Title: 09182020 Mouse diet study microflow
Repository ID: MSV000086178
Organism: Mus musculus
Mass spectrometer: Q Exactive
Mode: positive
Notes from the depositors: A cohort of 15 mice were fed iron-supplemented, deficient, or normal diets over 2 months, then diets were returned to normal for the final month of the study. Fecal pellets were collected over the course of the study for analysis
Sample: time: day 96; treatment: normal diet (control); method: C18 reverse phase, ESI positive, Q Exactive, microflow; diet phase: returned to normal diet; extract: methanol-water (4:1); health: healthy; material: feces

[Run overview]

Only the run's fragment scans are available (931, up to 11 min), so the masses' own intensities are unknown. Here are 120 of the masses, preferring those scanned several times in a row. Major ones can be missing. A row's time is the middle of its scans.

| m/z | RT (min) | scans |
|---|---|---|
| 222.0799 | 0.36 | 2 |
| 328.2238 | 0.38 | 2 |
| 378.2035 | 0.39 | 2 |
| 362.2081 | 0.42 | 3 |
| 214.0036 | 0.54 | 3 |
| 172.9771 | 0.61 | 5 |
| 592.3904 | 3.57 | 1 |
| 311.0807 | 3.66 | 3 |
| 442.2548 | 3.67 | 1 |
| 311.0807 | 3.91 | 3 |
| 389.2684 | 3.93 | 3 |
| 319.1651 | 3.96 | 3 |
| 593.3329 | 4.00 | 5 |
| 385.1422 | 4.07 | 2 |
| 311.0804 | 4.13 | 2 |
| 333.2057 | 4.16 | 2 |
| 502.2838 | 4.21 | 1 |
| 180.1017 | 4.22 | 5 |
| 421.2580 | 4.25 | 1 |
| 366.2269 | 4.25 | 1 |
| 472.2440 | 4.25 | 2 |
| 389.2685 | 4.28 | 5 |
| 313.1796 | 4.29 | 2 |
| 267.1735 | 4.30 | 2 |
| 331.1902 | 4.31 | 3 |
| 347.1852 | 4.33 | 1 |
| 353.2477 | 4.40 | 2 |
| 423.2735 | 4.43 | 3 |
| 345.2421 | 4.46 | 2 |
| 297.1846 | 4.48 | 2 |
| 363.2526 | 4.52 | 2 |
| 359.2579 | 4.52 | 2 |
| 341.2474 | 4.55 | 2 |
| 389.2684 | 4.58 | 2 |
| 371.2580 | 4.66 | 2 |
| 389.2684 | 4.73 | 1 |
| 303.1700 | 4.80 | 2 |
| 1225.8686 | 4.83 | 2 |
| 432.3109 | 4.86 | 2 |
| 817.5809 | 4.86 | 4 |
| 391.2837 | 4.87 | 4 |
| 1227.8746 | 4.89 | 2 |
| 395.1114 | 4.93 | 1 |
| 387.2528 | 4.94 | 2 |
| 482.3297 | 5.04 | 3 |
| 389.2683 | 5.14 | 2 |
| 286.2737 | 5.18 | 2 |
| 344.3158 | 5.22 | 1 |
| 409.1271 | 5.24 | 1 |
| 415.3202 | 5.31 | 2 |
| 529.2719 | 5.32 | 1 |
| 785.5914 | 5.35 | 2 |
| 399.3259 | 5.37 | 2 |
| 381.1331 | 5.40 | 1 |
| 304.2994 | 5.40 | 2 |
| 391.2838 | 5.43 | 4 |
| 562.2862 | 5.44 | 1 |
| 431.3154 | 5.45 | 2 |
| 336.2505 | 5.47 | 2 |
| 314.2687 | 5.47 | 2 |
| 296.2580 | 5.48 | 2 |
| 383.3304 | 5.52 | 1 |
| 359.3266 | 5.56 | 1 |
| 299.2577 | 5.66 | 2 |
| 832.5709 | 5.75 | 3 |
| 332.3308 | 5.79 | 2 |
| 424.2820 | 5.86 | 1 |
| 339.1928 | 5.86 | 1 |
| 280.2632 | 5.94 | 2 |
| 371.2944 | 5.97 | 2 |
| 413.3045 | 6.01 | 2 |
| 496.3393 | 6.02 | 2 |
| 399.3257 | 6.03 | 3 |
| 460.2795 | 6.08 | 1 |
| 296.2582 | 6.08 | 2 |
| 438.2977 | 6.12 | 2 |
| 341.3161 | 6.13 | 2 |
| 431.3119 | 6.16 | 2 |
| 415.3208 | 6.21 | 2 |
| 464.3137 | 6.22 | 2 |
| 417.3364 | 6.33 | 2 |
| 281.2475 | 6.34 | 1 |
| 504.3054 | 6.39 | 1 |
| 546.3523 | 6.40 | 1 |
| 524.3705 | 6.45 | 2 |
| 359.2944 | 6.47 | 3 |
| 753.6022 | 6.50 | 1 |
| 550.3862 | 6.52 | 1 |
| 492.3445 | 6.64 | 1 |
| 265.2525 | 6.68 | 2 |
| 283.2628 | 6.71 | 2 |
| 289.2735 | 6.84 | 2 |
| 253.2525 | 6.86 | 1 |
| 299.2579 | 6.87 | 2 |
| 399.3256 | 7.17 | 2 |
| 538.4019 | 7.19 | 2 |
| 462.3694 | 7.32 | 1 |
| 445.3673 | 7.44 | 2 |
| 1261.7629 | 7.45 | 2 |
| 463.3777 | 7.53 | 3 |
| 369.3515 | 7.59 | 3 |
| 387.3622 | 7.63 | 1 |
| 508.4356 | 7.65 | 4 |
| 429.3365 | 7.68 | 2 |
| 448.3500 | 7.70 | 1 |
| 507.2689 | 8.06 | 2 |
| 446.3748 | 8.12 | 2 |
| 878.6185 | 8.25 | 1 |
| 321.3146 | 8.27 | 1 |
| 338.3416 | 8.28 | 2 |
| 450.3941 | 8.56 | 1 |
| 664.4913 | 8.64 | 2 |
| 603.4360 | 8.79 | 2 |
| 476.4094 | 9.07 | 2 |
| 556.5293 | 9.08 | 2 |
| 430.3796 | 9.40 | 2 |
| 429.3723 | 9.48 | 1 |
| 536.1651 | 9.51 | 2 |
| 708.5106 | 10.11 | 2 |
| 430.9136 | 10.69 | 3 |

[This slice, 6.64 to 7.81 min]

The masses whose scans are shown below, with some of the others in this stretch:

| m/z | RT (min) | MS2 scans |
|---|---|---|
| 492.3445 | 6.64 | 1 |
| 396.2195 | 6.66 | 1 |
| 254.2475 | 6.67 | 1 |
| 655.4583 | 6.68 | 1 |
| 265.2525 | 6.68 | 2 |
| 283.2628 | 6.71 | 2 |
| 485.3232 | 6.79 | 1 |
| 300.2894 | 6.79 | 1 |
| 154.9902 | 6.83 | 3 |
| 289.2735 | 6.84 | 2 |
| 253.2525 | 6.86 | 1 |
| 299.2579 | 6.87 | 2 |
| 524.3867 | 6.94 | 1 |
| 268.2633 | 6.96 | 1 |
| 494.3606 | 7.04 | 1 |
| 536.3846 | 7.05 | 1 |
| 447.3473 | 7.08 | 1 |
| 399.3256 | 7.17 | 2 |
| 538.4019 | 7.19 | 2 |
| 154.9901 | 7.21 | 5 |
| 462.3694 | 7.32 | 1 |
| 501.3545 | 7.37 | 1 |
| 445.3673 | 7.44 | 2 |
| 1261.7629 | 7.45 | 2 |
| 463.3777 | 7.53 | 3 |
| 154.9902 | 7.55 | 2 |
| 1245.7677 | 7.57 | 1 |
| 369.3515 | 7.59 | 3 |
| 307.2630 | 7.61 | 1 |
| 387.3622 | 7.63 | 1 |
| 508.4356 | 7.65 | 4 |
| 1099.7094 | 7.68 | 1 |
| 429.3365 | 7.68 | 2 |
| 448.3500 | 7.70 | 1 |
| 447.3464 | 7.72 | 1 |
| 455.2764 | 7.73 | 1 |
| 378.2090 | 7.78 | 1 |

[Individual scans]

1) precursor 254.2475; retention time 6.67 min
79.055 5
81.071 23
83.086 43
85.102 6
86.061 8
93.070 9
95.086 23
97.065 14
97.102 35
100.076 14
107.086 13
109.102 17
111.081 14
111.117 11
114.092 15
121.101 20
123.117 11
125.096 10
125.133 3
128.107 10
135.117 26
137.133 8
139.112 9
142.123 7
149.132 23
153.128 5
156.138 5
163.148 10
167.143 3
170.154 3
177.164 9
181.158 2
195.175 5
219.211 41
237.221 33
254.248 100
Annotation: C16H32NO+; most likely C16H31NO as [M+H]+. No structure assigned. Likely class: Fatty Acyls.
Peaks:
79.055: C6H7+
81.071: C6H9+
83.086: C6H11+
85.102: C6H13+
86.061: C4H8NO+
93.070: C7H9+
95.086: C7H11+
97.065: C6H9O+
97.102: C7H13+
100.076: C5H10NO+
107.086: C8H11+
109.102: C8H13+
111.081: C7H11O+
111.117: C8H15+
114.092: C6H12NO+
121.101: C9H13+
123.117: C9H15+
125.096: C8H13O+
125.133: C9H17+
128.107: C7H14NO+
135.117: C10H15+
137.133: C10H17+
139.112: C9H15O+
142.123: C8H16NO+
153.128: C10H17O+
156.138: C9H18NO+ (C7H14 lost)
167.143: C11H19O+ (C5H13N lost)
170.154: C10H20NO+ (C6H12 lost)
177.164: C13H21+
181.158: C12H21O+ (C4H11N lost)
195.175: C13H23O+ (C3H9N lost)
219.211: C16H27+ (H2O + NH3 lost)
237.221: C16H29O+ (NH3 lost)
254.248: C16H32NO+ precursor

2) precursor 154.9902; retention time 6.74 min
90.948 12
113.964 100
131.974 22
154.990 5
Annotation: Reads as inorganic or metal-containing ion.

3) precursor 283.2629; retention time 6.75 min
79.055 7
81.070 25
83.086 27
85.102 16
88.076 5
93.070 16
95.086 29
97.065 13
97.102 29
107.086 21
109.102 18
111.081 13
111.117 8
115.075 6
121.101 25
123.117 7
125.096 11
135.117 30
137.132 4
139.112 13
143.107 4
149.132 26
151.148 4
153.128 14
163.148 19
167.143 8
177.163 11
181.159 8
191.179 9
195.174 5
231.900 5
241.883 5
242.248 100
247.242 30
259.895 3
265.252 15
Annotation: The ion is C18H35O2+.
Peaks:
79.055: C6H7+
81.070: C6H9+
83.086: C6H11+
85.102: C6H13+
93.070: C7H9+
95.086: C7H11+
97.065: C6H9O+
97.102: C7H13+
107.086: C8H11+
109.102: C8H13+
111.081: C7H11O+
111.117: C8H15+
115.075: C6H11O2+
121.101: C9H13+
123.117: C9H15+
125.096: C8H13O+
135.117: C10H15+
137.132: C10H17+
139.112: C9H15O+
143.107: C8H15O2+
149.132: C11H17+
153.128: C10H17O+
167.143: C11H19O+
181.159: C12H21O+
195.174: C13H23O+ (C5H12O lost)
247.242: C18H31+ (2 H2O lost)
265.252: C18H33O+ (H2O lost)

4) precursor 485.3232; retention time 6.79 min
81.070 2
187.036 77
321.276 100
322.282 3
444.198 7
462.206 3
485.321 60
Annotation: Formula candidates: C28H46NaO5+, score 0.10. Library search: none.

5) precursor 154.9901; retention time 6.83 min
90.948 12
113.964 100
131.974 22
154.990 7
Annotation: Reads as inorganic or metal-containing ion.

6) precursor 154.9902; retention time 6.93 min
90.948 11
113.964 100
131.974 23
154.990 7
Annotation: Probably not a sample metabolite as such: iron adduct ion, FeC4H7N2O+. A better scan would help confirm this.

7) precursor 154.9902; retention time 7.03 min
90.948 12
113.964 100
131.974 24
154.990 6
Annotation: Reads as inorganic or metal-containing ion.

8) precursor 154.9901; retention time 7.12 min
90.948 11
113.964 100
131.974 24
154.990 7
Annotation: Reads as inorganic or metal-containing ion.

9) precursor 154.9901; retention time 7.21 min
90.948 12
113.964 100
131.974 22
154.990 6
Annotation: Reads as inorganic or metal-containing ion.

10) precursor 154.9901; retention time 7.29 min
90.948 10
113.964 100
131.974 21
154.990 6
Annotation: Reads as inorganic or metal-containing ion.

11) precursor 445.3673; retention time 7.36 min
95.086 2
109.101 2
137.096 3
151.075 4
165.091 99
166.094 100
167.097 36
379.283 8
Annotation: C29H49O3+; most likely C29H48O3 as [M+H]+. No structure assigned. Some main peaks are unassigned, so the spectrum may be mixed.

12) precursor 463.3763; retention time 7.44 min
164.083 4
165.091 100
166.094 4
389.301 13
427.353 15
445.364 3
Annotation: C29H51O4+; most likely C29H50O4 as [M+H]+. No structure assigned. Likely class: Prenol lipids.
Candidates for C29H50O4 [M+H]+, with the chance of each:
Cc1c(C)c2c(c(C)c1O)CCC(C)(CCCC(C)CCCC(C)(O)CCCC(C)(C)O)O2 (0.48)
Cc1c(C)c2c(c(C)c1O)CCC(C)(CCCC(C)CC(O)CC(C)CCCC(C)(C)O)O2 (0.04)
other (0.48)
Peaks:
165.091: C10H13O2+

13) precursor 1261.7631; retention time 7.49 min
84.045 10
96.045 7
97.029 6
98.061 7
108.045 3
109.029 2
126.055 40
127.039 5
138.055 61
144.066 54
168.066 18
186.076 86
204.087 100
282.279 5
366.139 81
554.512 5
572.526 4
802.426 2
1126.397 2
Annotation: Low-mass fragments fit 168.066 C8H10NO3+, 144.066 C6H10NO3+, 138.055 C7H8NO2+, 126.055 C6H8NO2+, 98.061 C5H8NO+, 97.029 C5H5O2+, 96.045 C5H6NO+, 84.045 C4H6NO+. No confident formula. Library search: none.

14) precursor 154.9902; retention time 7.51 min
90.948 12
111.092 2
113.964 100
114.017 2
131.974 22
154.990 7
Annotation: Reads as inorganic or metal-containing ion.

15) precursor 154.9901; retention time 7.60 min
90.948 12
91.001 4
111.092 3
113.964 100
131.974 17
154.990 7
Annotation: Probably not a sample metabolite as such: iron adduct ion, FeC4H7N2O+.

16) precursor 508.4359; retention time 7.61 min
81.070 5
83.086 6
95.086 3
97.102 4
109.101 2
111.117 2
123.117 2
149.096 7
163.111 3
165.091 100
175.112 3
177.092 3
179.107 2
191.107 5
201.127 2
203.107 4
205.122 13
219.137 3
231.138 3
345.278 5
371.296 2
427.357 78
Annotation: C31H58NO4+; most likely C31H54O4 as [M+NH4]+. No structure assigned. Likely class: Prenol lipids.
Peaks:
81.070: C6H9+
83.086: C6H11+
149.096: C10H13O+
165.091: C10H13O2+
191.107: C12H15O2+
203.107: C13H15O2+
205.122: C13H17O2+
427.357: C29H47O2+

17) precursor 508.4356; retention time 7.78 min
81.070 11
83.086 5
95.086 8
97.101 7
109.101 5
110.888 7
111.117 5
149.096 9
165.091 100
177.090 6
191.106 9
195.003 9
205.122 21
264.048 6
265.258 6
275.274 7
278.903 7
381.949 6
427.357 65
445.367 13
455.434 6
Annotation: C31H58NO4+; most likely C31H54O4 as [M+NH4]+. No structure assigned. Likely class: Prenol lipids.
Peaks:
81.070: C6H9+
83.086: C6H11+
95.086: C7H11+
97.101: C7H13+
109.101: C8H13+
111.117: C8H15+
149.096: C10H13O+
165.091: C10H13O2+
177.090: C11H13O2+
191.106: C12H15O2+
205.122: C13H17O2+
275.274: C20H35+
427.357: C29H47O2+
445.367: C29H49O3+

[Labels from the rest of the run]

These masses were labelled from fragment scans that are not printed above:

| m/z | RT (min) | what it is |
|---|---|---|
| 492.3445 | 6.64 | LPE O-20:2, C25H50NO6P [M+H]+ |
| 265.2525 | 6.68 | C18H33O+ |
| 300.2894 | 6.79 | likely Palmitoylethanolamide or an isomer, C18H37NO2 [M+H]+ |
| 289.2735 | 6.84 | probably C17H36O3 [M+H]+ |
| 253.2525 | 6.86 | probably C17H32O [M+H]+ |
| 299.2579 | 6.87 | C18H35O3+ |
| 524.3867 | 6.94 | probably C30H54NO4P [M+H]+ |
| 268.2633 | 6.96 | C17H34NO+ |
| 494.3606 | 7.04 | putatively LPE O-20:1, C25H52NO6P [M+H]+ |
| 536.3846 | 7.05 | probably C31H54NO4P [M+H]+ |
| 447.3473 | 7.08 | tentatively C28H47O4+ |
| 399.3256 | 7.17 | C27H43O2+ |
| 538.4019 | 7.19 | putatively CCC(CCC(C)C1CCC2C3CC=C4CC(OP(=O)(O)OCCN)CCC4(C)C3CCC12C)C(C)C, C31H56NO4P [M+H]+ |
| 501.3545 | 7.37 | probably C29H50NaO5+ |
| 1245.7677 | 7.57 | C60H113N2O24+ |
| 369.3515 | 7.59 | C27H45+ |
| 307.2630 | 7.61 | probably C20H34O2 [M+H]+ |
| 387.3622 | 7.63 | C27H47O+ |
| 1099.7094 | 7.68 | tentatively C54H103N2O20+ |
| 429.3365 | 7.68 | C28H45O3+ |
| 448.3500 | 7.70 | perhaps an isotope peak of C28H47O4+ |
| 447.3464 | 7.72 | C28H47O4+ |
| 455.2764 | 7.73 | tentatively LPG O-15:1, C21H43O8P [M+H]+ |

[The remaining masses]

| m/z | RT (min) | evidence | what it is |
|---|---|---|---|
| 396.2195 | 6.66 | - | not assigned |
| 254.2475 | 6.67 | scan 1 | probably C16H31NO [M+H]+ |
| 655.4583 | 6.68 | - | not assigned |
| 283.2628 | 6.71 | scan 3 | C18H35O2+ |
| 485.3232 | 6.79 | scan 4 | not assigned |
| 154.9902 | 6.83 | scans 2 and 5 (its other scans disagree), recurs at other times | probably an inorganic or metal-containing ion (perhaps background, or a peak's tail) |
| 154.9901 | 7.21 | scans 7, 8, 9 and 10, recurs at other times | probably an inorganic or metal-containing ion (perhaps background, or a peak's tail) |
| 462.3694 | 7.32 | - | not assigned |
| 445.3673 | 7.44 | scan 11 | probably C29H48O3 [M+H]+ (the spectrum may be mixed) |
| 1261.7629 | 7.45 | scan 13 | not assigned |
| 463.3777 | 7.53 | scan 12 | probably C29H50O4 [M+H]+ |
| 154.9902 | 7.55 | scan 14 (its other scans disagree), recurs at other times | probably an inorganic or metal-containing ion (perhaps background, or a peak's tail) |
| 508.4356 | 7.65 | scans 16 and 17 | probably C31H54O4 [M+NH4]+ |
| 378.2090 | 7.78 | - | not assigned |